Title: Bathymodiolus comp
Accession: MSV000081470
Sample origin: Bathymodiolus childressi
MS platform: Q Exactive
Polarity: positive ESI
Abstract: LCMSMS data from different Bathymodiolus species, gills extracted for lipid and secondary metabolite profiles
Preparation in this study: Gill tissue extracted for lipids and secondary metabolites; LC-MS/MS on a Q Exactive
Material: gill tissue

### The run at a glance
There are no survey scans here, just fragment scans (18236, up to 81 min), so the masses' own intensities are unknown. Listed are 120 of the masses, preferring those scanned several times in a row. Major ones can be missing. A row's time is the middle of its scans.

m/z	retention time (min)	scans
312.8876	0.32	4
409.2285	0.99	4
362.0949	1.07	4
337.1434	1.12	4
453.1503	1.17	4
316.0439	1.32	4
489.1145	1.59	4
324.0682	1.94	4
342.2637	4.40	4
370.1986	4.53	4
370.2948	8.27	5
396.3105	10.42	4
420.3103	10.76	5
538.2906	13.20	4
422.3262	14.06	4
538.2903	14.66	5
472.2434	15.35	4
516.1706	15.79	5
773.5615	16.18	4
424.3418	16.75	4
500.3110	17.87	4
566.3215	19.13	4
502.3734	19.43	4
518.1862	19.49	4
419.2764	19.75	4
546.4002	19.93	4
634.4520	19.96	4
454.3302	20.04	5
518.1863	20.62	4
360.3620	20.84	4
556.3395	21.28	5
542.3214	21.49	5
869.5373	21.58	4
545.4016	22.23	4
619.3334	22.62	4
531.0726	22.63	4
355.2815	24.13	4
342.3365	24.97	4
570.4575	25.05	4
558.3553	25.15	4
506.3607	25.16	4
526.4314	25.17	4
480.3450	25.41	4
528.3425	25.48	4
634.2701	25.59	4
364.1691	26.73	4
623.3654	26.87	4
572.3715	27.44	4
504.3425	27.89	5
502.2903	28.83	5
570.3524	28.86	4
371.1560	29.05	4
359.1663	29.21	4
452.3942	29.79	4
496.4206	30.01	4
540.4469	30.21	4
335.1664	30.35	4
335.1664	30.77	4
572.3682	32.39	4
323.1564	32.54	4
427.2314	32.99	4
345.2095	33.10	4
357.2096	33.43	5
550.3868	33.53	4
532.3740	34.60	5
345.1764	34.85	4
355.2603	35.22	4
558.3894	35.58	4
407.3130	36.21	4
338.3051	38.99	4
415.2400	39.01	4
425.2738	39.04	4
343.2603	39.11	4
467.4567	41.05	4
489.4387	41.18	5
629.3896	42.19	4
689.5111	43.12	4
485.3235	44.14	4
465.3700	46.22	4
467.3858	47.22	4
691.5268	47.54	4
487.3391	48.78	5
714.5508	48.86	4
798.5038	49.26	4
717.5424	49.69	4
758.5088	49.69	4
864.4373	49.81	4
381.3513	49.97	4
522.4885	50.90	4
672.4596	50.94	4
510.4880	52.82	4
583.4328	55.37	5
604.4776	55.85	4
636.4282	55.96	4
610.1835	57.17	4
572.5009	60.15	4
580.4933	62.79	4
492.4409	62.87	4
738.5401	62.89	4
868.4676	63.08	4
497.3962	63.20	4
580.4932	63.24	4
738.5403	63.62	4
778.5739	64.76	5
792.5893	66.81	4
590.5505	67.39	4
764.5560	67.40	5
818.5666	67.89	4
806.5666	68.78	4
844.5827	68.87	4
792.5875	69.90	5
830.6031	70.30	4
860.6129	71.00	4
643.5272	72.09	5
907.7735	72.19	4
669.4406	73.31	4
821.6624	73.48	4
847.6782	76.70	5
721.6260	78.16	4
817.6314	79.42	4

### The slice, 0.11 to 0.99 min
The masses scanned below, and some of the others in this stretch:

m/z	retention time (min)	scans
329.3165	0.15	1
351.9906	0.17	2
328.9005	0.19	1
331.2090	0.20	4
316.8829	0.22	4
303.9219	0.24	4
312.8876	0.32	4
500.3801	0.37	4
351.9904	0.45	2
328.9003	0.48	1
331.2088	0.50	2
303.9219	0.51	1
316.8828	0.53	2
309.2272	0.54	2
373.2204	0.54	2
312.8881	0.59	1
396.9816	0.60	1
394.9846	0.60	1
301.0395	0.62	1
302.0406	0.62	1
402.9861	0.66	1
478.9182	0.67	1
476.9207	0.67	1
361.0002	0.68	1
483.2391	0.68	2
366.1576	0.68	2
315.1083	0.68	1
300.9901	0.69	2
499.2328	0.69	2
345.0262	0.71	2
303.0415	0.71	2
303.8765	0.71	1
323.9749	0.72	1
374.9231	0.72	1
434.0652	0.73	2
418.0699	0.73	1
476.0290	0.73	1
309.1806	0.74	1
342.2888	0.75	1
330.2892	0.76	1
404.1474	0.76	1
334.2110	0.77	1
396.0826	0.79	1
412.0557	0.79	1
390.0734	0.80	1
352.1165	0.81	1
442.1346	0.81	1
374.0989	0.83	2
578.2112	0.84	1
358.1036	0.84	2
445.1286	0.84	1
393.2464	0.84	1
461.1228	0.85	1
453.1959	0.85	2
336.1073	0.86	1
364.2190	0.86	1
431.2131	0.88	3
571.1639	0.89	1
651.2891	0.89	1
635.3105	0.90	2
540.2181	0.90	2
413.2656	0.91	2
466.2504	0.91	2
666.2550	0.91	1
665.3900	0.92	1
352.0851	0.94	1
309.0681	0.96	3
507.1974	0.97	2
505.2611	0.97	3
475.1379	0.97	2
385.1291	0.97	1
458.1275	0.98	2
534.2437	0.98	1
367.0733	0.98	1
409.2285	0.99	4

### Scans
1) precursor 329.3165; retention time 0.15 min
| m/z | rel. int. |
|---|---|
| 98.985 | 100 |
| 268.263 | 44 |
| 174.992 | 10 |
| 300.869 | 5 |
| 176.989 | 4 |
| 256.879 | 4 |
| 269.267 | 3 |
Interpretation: C19H41N2O2+; most likely C19H40N2O2 as [M+H]+. No structure assigned. Some main peaks are unassigned, so the spectrum may be mixed.

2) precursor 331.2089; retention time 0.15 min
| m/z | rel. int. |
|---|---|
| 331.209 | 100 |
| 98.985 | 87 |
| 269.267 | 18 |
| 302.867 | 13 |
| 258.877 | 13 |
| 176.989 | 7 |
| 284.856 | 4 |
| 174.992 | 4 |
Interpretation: C15H32NaO6+; most likely C15H32O6 as [M+Na]+. No structure assigned. Confidence 0.93. Class: Organooxygen compounds. Another ion of the same compound would help confirm this.

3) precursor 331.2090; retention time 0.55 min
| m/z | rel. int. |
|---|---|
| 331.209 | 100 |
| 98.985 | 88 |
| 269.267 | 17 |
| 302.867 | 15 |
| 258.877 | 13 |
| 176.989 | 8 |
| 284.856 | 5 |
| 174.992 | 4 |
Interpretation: C15H32NaO6+; most likely C15H32O6 as [M+Na]+. No structure assigned. Confidence 0.91. Class: Organooxygen compounds. Another ion of the same compound would help confirm this.

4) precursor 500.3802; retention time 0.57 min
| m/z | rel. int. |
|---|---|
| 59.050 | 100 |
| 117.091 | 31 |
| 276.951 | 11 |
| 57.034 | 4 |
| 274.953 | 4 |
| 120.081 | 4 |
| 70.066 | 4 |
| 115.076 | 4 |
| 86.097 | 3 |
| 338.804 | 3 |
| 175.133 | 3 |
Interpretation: Assigned ions: 117.091 C6H13O2+, 59.050 C3H7O+, 57.034 C3H5O+. PPG (8), CC(O)COC(C)COC(C)COC(C)COC(C)COC(C)COC(C)COC(C)CO or a close isomer (C24H50O9, [M+NH4]+). Confidence 0.96. Class: Organooxygen compounds.
Candidates for C24H50O9 [M+NH4]+, with the chance of each:
- PPG (8), CC(O)COC(C)COC(C)COC(C)COC(C)COC(C)COC(C)COC(C)CO 0.36
- CC(O)COC(C)COC(C)COC(C)COCC(C)OCC(C)OCC(C)OCC(C)O 0.10
- something else 0.54

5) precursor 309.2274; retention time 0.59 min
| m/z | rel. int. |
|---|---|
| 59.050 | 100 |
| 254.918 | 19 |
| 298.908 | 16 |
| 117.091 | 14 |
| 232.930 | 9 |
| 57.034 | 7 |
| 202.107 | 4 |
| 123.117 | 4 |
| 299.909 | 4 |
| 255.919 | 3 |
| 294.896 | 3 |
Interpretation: C15H33O6+; most likely C15H32O6 as [M+H]+. No structure assigned. Confidence 0.98. Class: Organooxygen compounds.
Candidates for C15H32O6 [M+H]+, with the chance of each:
- PPG (5), CC(O)COC(C)COC(C)COC(C)COC(C)CO 0.22
- something else 0.78

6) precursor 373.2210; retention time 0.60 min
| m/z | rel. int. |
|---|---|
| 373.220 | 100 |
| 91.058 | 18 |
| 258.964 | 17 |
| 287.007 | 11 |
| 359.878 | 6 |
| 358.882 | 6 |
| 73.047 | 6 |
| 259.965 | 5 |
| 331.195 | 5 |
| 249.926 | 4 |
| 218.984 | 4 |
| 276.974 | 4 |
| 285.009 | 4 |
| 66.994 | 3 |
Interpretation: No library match. Formula: undetermined.

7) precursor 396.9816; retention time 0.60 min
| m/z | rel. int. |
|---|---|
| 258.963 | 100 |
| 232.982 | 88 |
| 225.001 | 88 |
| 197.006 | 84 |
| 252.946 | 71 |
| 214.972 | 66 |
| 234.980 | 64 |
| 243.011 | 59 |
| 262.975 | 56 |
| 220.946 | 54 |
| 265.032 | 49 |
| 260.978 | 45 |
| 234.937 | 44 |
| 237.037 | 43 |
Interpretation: Likely inorganic or metal-containing ion. Confidence 0.80.

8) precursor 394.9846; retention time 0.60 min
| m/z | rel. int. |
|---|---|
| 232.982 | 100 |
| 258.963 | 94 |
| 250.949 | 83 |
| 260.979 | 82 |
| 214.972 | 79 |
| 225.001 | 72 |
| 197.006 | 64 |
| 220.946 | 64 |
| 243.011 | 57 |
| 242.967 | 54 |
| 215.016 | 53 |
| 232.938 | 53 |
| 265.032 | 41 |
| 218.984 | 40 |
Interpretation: Likely inorganic or metal-containing ion. Confidence 0.80.

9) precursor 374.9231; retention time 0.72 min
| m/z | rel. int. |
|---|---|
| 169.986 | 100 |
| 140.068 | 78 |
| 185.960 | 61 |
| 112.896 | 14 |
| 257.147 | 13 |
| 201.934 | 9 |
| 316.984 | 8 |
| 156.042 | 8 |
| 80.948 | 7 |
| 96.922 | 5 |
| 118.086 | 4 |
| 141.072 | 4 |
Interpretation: Likely inorganic or metal-containing ion. Confidence 0.80.

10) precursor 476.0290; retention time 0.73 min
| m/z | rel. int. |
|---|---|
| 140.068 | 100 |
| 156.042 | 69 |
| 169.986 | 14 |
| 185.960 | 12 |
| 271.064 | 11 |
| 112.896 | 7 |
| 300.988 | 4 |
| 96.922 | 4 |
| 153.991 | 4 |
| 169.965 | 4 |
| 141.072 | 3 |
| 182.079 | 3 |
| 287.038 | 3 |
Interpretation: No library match. Candidate ion formulas, none certain: C15H19NNaO11S2+ 0.29.

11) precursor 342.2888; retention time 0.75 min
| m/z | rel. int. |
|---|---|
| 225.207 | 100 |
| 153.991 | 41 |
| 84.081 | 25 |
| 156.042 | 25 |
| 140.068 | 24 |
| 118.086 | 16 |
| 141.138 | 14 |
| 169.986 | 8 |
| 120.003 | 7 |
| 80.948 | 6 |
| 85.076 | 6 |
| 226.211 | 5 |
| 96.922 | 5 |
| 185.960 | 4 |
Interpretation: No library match. Formula: undetermined. Small ions: 118.086 C5H12NO2+, 85.076 C4H9N2+, 84.081 C5H10N+. Often a marker: 84.081 (lysine or pipecolate immonium); isomers are possible.

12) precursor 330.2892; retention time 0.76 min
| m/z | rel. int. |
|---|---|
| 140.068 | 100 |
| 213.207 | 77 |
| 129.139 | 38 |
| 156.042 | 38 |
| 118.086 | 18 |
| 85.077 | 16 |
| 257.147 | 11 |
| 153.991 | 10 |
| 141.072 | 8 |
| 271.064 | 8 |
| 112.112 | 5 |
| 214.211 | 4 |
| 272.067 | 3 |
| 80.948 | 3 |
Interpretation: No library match. Formula: undetermined. Small ions: 129.139 C7H17N2+, 118.086 C5H12NO2+, 112.112 C7H14N+, 85.077 C4H9N2+.

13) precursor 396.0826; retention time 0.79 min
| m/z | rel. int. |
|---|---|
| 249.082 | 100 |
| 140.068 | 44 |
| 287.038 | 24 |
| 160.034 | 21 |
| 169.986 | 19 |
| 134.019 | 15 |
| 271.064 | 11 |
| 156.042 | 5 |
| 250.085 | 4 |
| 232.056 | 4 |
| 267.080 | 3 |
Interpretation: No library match. Formula: undetermined.

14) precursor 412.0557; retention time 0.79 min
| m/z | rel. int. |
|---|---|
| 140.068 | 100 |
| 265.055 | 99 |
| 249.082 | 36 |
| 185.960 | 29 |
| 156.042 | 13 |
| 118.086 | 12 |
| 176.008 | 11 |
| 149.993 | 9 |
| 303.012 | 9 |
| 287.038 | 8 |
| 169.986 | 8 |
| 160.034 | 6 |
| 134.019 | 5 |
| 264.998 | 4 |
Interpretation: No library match. Formula: undetermined. Small ions: 118.086 C5H12NO2+.

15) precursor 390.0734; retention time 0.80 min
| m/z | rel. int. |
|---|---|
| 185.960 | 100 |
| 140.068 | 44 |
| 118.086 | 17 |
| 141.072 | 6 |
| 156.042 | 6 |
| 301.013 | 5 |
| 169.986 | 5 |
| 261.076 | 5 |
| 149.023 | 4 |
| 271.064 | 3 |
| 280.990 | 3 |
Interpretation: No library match. Candidate ion formulas, none certain: C15H15F3N3O4S+ 0.87. Top candidate: [M+H]+ of C15H14F3N3O4S. Small ions: 118.086 C5H12NO2+.

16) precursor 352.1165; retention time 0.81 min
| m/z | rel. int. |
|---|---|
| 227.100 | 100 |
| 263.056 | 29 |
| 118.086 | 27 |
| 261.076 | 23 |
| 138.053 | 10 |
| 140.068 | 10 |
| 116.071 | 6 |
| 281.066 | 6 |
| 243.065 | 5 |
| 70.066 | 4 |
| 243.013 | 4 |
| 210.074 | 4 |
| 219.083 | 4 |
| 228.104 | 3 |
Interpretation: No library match. Formula: undetermined. Small ions: 118.086 C5H12NO2+, 116.071 C5H10NO2+.

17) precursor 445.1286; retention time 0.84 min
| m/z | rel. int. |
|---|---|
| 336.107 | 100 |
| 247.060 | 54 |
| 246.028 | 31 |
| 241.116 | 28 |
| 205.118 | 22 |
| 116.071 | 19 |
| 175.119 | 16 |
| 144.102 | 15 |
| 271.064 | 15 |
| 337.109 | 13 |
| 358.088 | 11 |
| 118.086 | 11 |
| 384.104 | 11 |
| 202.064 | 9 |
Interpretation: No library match. Formula: undetermined. Small ions: 144.102 C7H14NO2+, 118.086 C5H12NO2+, 116.071 C5H10NO2+.

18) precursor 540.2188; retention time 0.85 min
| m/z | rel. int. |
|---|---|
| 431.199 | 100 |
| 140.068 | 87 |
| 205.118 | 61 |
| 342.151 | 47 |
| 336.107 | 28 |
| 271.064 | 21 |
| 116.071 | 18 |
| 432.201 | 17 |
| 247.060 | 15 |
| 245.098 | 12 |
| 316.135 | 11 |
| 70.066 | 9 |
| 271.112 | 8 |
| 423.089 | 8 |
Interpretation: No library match. Formula: undetermined. Small ions: 116.071 C5H10NO2+, 70.066 C4H8N+.

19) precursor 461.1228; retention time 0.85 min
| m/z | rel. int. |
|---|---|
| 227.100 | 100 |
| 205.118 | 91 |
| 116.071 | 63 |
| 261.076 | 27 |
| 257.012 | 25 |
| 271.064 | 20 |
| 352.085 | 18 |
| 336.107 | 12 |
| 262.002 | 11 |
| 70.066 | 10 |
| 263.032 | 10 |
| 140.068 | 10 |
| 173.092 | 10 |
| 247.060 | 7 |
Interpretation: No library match. Candidate ion formulas, none certain: C18H25N2O10S+ 0.13. Small ions: 173.092 C7H13N2O3+, 116.071 C5H10NO2+, 70.066 C4H8N+.

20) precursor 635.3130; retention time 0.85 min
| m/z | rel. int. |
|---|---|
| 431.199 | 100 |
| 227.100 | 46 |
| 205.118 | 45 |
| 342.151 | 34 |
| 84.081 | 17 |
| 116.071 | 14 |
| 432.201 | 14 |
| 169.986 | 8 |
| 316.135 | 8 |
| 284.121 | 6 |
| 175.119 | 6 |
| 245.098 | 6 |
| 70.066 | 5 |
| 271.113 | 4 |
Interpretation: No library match. Formula: undetermined. Small ions: 116.071 C5H10NO2+, 84.081 C5H10N+. Often a marker: 84.081 (lysine or pipecolate immonium); isomers are possible.

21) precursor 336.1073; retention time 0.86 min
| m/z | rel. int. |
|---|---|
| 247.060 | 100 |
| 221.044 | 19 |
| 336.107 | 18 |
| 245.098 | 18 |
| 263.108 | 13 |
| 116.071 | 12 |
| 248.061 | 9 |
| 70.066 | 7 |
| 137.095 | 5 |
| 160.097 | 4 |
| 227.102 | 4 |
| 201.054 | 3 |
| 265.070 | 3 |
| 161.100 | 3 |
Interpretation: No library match. Formula: undetermined. Small ions: 116.071 C5H10NO2+, 70.066 C4H8N+.

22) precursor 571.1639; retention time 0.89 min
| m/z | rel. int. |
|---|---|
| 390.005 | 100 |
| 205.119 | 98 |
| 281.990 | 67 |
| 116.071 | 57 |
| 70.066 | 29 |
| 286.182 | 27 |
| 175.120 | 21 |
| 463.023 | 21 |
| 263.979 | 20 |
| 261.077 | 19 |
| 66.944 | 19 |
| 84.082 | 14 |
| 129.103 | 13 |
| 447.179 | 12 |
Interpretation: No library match. Formula: undetermined. Small ions: 129.103 C6H13N2O+, 116.071 C5H10NO2+.

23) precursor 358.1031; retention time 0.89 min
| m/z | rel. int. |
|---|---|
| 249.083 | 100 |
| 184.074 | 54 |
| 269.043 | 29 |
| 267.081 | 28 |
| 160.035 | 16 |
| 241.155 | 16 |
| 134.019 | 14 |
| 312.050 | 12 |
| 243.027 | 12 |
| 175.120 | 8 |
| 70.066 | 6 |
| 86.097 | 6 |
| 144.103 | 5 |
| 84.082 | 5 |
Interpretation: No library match. Formula: undetermined. Small ions: 144.103 C7H14NO2+, 86.097 C5H12N+.

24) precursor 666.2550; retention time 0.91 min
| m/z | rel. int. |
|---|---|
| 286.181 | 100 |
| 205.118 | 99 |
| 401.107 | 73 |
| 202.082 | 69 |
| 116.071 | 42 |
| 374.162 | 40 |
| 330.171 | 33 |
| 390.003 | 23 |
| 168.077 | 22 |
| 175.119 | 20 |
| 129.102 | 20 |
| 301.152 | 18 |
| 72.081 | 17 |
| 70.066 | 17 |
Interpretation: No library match. Formula: undetermined. Small ions: 168.077 C7H10N3O2+, 129.102 C6H13N2O+, 116.071 C5H10NO2+, 72.081 C4H10N+, 70.066 C4H8N+. Often a marker: 70.066 (proline immonium); isomers are possible.

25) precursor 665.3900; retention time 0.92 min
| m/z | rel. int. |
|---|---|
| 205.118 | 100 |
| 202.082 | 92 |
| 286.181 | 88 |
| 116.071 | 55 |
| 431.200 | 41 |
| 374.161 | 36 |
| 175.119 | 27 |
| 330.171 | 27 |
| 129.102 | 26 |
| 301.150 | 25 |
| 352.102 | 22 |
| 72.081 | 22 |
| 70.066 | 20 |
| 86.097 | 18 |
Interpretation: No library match. Formula: undetermined. Small ions: 116.071 C5H10NO2+, 86.097 C5H12N+, 72.081 C4H10N+, 70.066 C4H8N+. Often a marker: 70.066 (proline immonium); isomers are possible.

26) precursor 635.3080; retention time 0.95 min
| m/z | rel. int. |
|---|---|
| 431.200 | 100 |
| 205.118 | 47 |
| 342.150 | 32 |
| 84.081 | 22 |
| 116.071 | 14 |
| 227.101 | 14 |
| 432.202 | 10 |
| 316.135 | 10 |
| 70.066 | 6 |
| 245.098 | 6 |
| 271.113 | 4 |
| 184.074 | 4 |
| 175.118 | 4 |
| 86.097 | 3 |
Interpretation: Ion formula probably C34H43N4O8+. The call may need more than this one scan. Confidence 0.55.

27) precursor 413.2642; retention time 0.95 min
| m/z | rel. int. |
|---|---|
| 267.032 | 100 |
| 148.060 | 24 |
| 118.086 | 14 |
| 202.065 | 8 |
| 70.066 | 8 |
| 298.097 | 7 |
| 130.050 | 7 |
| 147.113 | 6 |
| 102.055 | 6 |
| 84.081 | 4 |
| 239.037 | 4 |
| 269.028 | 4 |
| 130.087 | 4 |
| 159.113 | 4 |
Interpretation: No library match. Formula: undetermined. Small ions: 147.113 C6H15N2O2+, 130.050 C5H8NO3+, 118.086 C5H12NO2+, 102.055 C4H8NO2+, 70.066 C4H8N+.

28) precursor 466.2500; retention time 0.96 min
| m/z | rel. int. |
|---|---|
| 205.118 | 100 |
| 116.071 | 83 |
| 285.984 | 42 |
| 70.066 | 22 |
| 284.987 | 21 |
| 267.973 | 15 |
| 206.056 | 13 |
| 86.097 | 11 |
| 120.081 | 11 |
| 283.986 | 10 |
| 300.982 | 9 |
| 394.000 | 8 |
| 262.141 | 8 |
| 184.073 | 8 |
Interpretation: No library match. Formula: undetermined. Small ions: 120.081 C8H10N+, 116.071 C5H10NO2+, 86.097 C5H12N+, 70.066 C4H8N+. Often a marker: 70.066 (proline immonium); isomers are possible.

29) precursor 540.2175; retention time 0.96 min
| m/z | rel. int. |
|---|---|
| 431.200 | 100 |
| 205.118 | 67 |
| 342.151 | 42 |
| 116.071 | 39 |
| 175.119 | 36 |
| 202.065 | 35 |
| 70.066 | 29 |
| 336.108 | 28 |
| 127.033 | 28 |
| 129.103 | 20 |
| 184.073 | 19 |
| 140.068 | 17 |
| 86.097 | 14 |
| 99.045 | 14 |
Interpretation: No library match. Formula: undetermined. Small ions: 129.103 C6H13N2O+, 116.071 C5H10NO2+, 99.045 C5H7O2+, 86.097 C5H12N+, 70.066 C4H8N+. Often a marker: 70.066 (proline immonium); isomers are possible.

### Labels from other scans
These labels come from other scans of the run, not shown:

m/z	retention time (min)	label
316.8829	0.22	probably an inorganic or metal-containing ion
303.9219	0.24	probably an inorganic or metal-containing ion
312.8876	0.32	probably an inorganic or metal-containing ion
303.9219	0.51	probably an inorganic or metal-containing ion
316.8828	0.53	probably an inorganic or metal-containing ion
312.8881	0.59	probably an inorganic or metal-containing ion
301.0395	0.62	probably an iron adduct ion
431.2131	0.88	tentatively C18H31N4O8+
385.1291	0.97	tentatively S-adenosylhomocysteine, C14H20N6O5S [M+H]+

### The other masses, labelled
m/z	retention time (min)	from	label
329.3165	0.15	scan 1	probably C19H40N2O2 [M+H]+ (the spectrum may be mixed)
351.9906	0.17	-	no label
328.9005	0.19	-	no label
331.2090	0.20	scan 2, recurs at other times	probably C15H32O6 [M+Na]+ (perhaps background, or a peak's tail)
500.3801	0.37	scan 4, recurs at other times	PPG (8) or an isomer, C24H50O9 [M+NH4]+, usually a lab contaminant (perhaps background, or a peak's tail)
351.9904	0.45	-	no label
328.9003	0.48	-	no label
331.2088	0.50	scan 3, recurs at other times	probably C15H32O6 [M+Na]+ (perhaps background, or a peak's tail)
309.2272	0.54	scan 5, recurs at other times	probably C15H32O6 [M+H]+ (perhaps background, or a peak's tail)
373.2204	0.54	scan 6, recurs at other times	no label (perhaps background, or a peak's tail)
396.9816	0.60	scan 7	probably an inorganic or metal-containing ion
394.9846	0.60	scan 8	probably an inorganic or metal-containing ion
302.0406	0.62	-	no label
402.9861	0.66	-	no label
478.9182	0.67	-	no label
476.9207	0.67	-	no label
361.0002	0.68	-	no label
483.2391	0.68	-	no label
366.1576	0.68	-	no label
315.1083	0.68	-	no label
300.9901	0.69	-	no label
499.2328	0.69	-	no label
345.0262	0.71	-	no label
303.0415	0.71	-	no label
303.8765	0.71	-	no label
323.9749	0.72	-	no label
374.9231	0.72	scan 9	probably an inorganic or metal-containing ion
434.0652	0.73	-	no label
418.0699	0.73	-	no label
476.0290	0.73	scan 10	no label
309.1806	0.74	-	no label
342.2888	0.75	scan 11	no label
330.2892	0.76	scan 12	no label
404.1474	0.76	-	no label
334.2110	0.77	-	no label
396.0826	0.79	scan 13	no label
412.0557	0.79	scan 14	no label
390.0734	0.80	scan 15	no label
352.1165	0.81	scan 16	no label
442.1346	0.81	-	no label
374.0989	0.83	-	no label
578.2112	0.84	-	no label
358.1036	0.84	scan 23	no label
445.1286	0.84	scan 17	no label
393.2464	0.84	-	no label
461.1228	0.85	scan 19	no label
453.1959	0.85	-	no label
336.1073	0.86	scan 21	no label
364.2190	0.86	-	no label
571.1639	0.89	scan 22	no label
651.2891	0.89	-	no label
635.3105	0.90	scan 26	tentatively C34H43N4O8+
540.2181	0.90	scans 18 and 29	no label
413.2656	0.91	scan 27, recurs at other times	no label (perhaps background, or a peak's tail)
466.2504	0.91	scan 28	no label
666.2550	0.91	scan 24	no label
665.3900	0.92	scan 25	no label
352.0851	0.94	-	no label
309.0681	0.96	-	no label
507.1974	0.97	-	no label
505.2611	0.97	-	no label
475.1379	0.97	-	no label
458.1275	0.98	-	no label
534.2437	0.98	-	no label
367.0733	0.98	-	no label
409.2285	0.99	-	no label